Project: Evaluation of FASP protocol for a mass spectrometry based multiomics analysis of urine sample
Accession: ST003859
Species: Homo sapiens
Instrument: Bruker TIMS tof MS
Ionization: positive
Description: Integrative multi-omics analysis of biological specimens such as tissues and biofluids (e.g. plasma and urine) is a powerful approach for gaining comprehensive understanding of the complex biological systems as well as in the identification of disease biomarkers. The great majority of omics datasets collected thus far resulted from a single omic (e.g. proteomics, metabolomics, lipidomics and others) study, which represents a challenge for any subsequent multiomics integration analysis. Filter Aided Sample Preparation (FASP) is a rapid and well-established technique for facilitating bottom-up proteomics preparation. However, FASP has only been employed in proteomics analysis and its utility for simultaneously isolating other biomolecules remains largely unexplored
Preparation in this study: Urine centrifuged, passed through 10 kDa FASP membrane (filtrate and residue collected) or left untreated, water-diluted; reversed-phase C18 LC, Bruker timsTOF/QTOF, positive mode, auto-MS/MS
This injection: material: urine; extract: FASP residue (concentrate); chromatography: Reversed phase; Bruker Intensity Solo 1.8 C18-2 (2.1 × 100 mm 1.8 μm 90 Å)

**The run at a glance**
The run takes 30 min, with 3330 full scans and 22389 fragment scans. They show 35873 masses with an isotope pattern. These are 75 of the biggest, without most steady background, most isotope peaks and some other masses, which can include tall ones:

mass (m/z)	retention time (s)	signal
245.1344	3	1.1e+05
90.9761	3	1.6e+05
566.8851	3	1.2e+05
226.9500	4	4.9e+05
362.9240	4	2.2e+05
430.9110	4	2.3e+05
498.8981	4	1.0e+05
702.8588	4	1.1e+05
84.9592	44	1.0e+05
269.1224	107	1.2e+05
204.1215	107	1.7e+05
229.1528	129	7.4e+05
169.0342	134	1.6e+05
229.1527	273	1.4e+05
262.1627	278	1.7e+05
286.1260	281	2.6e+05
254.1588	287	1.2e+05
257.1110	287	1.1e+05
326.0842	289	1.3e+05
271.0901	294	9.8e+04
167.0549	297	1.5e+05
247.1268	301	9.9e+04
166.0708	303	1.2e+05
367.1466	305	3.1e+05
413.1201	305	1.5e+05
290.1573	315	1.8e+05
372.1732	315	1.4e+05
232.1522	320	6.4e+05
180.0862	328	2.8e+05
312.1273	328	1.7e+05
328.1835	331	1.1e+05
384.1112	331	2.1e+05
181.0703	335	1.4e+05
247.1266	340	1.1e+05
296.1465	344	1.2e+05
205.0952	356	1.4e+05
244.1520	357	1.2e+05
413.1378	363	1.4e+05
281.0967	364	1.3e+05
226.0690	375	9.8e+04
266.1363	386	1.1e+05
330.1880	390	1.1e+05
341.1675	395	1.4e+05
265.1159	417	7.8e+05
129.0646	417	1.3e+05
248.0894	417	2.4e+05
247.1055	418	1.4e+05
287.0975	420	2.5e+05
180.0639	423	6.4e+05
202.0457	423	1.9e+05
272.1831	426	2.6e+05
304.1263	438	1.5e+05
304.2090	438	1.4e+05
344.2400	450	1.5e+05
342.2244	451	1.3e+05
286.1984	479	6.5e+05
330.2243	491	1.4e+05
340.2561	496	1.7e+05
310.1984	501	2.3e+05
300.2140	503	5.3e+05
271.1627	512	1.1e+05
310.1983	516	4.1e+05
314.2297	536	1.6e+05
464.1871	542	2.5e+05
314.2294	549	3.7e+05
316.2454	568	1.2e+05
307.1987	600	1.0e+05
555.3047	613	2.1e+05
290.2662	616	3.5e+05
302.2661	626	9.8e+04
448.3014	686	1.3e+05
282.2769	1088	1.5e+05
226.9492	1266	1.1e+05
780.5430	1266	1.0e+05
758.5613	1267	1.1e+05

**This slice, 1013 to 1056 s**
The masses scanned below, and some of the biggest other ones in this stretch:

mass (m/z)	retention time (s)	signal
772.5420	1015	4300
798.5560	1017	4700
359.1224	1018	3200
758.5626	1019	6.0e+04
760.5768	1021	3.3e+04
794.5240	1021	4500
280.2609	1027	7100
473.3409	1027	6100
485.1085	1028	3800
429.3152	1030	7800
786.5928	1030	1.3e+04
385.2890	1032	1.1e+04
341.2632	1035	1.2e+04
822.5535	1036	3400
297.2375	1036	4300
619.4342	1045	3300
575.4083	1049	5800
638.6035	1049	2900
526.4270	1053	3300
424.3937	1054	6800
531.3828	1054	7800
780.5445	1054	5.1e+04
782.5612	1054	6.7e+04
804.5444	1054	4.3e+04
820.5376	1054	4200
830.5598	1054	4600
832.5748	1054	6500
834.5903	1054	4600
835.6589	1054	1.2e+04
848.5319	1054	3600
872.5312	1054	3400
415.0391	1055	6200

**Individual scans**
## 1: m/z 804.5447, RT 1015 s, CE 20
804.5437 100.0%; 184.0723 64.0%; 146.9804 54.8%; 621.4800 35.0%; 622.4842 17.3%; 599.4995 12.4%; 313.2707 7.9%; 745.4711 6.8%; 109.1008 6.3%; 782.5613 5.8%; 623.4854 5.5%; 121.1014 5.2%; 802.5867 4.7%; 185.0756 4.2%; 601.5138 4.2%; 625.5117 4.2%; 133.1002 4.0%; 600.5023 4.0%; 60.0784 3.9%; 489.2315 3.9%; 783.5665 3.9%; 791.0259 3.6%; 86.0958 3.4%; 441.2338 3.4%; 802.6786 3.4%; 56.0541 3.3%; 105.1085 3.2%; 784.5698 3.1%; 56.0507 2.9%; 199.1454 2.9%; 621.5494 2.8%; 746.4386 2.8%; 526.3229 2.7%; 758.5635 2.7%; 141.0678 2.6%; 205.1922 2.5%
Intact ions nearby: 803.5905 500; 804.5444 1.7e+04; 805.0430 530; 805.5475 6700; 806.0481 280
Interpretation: Tentatively the lipid PC 38:7 (C46H78NO8P, [M+H]+).
Peaks: 86.0958: C5H12N+ | 109.1008: C8H13+ | 133.1002: C10H13+ | 184.0723: C5H15NO4P+ | 313.2707: C19H37O3+ | 599.4995: C39H67O4+ | 601.5138: C39H69O4+ | 621.4800: C34H70O7P+ | 804.5437: C46H79NO8P+ (precursor)

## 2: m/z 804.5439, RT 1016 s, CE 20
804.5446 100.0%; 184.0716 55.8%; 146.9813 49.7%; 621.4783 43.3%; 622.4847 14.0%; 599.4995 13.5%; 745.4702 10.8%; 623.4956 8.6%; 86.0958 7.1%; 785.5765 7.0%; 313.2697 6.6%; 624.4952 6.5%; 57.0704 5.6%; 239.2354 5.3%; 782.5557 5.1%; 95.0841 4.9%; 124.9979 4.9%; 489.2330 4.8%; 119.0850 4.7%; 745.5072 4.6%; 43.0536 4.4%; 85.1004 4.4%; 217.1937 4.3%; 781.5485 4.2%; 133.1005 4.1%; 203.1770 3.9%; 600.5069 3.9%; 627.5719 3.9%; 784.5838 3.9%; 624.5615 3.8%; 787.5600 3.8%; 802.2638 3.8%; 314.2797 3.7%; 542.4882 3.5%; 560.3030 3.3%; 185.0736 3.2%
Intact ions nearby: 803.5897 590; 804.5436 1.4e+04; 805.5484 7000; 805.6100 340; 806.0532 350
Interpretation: Tentatively the lipid PC 38:7 (C46H78NO8P, [M+H]+).

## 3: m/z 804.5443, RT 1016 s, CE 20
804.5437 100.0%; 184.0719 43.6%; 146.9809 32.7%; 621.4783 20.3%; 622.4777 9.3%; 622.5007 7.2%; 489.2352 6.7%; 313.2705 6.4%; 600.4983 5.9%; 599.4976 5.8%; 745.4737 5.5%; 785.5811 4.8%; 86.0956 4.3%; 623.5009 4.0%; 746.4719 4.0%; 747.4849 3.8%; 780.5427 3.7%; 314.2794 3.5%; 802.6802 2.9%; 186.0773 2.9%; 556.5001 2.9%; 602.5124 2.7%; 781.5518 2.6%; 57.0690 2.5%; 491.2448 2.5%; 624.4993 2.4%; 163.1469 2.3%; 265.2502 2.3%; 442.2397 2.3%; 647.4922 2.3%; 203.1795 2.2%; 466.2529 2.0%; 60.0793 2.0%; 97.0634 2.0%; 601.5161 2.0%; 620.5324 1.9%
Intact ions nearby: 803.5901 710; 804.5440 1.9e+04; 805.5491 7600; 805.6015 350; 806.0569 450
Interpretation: Tentatively the lipid PC 38:7 (C46H78NO8P, [M+H]+).
Peaks: 57.0690: C4H9+ | 86.0956: C5H12N+ | 97.0634: C6H9O+ | 163.1469: C12H19+ | 184.0719: C5H15NO4P+ | 265.2502: C18H33O+ | 313.2705: C19H37O3+ | 466.2529: C21H41NO8P+ | 489.2352: C27H38O6P+ | 599.4976: C39H67O4+ | 601.5161: C39H69O4+ | 745.4737: C43H70O8P+ loss of C3H9N | 746.4719: C42H69NO8P+ loss of C4H10 | 804.5437: C46H79NO8P+ (precursor)

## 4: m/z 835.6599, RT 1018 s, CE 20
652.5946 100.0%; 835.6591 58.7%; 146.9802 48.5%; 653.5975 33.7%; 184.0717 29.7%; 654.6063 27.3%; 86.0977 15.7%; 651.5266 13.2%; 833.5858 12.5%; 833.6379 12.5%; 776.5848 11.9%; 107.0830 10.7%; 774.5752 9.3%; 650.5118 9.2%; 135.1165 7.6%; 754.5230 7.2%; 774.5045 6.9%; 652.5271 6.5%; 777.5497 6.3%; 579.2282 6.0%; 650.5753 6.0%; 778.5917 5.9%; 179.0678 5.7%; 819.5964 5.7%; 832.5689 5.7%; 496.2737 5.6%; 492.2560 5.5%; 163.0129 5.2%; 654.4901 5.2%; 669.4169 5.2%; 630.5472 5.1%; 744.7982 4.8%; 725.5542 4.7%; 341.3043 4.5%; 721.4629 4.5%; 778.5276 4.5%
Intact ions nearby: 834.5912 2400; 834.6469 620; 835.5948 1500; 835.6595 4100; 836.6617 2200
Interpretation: Tentative composition C47H93N2NaO6P+. This scan alone may not settle the call.
Peaks: 135.1165: C10H15+ | 146.9802: C2H5NaO4P+ | 652.5946: C42H79NNaO2+ | 776.5848: C44H84NNaO6P+ loss of C3H9N | 835.6591: C47H93N2NaO6P+ (precursor)

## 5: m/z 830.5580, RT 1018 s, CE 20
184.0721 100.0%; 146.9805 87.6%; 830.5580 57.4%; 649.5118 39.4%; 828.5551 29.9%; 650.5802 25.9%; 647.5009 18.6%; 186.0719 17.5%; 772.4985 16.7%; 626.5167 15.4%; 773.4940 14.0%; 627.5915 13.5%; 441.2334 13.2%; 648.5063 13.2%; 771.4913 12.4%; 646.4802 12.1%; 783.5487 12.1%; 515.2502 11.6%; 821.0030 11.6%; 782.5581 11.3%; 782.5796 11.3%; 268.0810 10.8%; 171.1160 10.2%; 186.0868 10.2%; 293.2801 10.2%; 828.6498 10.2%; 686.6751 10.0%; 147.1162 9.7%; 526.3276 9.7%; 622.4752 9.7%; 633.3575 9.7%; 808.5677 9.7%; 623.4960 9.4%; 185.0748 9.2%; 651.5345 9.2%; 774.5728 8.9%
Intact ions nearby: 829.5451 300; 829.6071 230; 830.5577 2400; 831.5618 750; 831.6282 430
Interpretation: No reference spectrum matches. No formula scored well. Mass differences fit CH4S to 782.5581. Small ions: 171.1160 C13H15+, 147.1162 C11H15+.

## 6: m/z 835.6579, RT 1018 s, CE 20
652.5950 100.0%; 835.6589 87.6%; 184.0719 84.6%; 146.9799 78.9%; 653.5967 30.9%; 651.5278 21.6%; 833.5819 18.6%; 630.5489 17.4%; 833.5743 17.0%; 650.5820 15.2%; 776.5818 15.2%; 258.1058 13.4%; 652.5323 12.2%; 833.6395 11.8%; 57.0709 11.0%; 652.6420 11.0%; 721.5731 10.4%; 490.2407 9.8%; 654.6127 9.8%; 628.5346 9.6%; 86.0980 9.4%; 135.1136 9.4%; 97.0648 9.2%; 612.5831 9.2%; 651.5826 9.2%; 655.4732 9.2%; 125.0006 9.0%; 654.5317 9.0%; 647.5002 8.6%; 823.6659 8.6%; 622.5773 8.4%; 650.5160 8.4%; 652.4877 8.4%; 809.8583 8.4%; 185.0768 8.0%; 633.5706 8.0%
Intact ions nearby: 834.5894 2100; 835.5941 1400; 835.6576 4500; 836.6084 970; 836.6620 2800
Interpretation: Tentative composition C47H93N2NaO6P+.
Peaks: 97.0648: C6H9O+ | 628.5346: C35H76NNaO4P+ | 652.5950: C42H79NNaO2+ | 655.4732: C34H69N2NaO6P+ | 835.6589: C47H93N2NaO6P+ (precursor)

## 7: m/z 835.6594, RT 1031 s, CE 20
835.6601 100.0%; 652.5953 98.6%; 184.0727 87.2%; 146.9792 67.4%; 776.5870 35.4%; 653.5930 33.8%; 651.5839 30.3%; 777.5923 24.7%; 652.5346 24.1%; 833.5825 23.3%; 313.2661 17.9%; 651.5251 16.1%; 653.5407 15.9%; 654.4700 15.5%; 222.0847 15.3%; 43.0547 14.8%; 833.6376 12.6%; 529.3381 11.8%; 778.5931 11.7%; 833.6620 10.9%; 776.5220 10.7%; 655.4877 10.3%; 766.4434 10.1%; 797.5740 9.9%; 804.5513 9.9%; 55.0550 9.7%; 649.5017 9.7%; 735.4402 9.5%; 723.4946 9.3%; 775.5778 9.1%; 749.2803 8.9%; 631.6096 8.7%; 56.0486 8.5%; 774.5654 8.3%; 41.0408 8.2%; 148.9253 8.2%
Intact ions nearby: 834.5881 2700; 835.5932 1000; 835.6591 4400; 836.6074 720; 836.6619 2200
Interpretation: Tentative composition C47H93N2NaO6P+.
Peaks: 43.0547: C3H7+ | 56.0486: C3H6N+ | 222.0847: C6H18NNaO4P+ | 649.5017: C36H71N2NaO4P+ | 652.5346: C37H76NNaO4P+ | 652.5953: C42H79NNaO2+ | 776.5870: C44H84NNaO6P+ loss of C3H9N | 835.6601: C47H93N2NaO6P+ (precursor)

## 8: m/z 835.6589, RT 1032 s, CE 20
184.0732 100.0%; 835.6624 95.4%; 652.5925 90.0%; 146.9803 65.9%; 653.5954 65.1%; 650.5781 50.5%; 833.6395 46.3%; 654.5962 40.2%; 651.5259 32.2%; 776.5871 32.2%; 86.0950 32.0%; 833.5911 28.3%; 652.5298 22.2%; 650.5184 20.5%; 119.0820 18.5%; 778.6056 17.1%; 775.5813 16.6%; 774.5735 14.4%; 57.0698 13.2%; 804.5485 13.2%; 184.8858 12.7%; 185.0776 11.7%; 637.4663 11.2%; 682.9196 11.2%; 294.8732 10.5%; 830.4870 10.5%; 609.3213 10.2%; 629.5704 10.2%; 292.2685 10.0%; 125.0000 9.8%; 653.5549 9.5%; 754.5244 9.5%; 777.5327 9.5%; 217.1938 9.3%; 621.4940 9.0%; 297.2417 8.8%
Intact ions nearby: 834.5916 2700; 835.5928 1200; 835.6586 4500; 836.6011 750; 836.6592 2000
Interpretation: Tentative composition C47H93N2NaO6P+.
Peaks: 57.0698: C4H9+ | 86.0950: C5H12N+ | 146.9803: C2H5NaO4P+ | 217.1938: C16H25+ | 776.5871: C44H84NNaO6P+ loss of C3H9N | 835.6624: C47H93N2NaO6P+ (precursor)

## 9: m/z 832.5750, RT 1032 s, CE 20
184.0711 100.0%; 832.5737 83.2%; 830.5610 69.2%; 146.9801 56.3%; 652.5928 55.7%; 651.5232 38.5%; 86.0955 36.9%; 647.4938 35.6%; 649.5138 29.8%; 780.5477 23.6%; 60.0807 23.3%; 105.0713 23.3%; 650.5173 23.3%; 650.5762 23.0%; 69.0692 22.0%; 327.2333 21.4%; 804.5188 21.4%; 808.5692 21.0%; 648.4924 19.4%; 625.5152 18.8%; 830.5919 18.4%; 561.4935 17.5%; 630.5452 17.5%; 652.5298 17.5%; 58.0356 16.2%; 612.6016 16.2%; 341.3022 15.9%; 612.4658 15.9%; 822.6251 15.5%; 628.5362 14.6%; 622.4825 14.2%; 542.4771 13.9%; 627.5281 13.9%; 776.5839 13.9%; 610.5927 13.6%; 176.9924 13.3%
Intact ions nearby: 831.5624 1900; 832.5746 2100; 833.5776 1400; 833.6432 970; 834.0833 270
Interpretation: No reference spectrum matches. No formula scored well. Small ions: 86.0955 C5H12N+, 69.0692 C5H9+, 60.0807 C3H10N+.

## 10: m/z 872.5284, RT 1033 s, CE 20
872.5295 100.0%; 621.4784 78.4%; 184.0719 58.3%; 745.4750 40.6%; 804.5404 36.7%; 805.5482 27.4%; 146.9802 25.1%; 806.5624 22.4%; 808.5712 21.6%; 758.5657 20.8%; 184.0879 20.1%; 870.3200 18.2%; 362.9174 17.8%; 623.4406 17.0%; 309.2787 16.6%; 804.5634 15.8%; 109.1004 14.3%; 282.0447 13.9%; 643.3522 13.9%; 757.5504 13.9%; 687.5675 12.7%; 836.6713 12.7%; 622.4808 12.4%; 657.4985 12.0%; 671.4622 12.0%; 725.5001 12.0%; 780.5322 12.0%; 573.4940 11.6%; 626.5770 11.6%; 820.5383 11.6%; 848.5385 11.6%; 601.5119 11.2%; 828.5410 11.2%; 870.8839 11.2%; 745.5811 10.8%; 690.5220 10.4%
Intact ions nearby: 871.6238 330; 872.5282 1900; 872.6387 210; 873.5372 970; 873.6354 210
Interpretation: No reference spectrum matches. No formula scored well. Mass differences fit CO2 to 828.5410. Small ions: 109.1004 C8H13+.

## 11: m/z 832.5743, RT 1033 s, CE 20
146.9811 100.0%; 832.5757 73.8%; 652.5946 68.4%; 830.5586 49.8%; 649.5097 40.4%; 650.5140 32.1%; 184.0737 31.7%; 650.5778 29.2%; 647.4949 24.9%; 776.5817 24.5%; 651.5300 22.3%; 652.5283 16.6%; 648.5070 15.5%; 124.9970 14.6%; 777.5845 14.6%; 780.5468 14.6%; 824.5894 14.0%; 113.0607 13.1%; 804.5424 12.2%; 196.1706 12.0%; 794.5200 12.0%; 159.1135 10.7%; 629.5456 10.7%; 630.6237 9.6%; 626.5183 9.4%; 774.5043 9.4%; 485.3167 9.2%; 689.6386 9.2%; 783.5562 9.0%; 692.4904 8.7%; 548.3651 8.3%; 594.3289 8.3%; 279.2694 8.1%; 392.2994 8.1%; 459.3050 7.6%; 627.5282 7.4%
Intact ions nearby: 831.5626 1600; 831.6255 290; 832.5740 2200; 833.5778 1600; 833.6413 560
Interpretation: Tentative composition C48H83NO8P+. This scan alone may not settle the call.

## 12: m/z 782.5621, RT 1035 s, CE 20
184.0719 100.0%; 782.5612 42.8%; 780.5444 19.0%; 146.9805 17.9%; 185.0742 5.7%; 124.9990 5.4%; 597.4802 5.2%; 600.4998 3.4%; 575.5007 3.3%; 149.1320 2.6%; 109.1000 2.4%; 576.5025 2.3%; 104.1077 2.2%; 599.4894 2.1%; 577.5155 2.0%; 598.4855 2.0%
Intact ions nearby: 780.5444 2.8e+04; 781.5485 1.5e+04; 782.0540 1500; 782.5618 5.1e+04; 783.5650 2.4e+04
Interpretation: Tentative composition C44H81NO8P+. Class: Glycerophospholipids.
Peaks: 124.9990: C2H6O4P+ | 184.0719: C5H15NO4P+ | 597.4802: C32H70O7P+ | 782.5612: C44H81NO8P+ (precursor)

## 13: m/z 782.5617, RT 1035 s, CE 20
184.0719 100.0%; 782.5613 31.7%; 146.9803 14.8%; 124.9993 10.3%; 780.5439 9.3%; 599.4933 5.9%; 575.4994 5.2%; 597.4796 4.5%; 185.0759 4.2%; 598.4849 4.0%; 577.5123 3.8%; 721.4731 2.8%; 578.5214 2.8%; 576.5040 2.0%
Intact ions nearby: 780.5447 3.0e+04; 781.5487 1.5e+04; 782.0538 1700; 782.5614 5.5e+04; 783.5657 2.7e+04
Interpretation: Tentative composition C44H81NO8P+. Class: Glycerophospholipids.
Peaks: 124.9993: C2H6O4P+ | 184.0719: C5H15NO4P+ | 575.4994: C37H67O4+ | 597.4796: C32H70O7P+ | 782.5613: C44H81NO8P+ (precursor)

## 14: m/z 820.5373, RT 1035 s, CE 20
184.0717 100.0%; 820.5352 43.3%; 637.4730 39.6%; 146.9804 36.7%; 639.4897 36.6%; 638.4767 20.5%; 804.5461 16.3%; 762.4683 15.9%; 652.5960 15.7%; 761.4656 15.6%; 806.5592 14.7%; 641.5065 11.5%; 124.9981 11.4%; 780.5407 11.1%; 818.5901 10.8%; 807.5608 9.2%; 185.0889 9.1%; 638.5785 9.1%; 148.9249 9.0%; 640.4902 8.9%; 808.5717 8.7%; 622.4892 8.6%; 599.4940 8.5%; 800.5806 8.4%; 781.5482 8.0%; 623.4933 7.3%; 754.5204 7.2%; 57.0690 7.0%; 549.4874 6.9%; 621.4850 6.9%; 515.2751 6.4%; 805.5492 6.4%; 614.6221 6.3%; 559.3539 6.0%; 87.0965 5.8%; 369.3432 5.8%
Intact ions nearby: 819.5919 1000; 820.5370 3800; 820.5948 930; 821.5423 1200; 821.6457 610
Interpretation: Tentative composition C44H80NNaO9P+. Another ion of the same compound would help confirm this.
Peaks: 57.0690: C4H9+ | 146.9804: C2H5NaO4P+ | 621.4850: C41H65O4+ | 638.5785: C41H77NNaO2+ | 652.5960: C42H79NNaO2+ | 761.4656: C41H71NaO9P+ loss of C3H9N | 820.5352: C44H80NNaO9P+ (precursor)

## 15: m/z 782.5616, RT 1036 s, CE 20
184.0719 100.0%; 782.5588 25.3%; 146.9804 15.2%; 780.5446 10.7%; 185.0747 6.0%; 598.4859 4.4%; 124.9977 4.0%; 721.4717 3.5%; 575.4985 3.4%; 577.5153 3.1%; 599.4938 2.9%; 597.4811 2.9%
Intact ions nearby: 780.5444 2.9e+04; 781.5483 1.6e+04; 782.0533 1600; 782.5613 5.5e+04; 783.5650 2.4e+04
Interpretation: Tentative composition C44H81NO8P+.
Peaks: 184.0719: C5H15NO4P+ | 782.5588: C44H81NO8P+ (precursor)

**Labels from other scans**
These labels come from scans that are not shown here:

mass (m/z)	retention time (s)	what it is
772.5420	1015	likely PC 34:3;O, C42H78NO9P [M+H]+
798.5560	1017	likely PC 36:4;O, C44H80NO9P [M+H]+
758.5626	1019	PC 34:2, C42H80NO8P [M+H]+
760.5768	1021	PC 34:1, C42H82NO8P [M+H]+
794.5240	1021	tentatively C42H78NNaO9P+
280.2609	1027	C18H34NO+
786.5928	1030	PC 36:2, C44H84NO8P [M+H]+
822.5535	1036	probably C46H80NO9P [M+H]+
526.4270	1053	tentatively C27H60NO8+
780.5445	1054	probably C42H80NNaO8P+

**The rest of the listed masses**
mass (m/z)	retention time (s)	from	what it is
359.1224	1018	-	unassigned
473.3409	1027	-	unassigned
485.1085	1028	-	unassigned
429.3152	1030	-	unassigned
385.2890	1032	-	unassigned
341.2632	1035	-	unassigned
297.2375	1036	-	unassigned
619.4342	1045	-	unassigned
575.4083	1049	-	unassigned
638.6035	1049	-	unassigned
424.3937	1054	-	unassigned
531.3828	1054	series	likely an ethoxylated polymer, in a series with steps of C2H4O
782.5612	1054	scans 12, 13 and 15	tentatively C44H81NO8P+
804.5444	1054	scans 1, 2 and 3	tentatively PC 38:7, C46H78NO8P [M+H]+
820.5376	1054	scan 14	tentatively C44H80NNaO9P+
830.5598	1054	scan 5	unassigned
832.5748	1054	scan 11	tentatively C48H83NO8P+
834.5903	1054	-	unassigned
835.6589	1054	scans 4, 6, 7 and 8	tentatively C47H93N2NaO6P+
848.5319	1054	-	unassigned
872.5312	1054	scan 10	unassigned
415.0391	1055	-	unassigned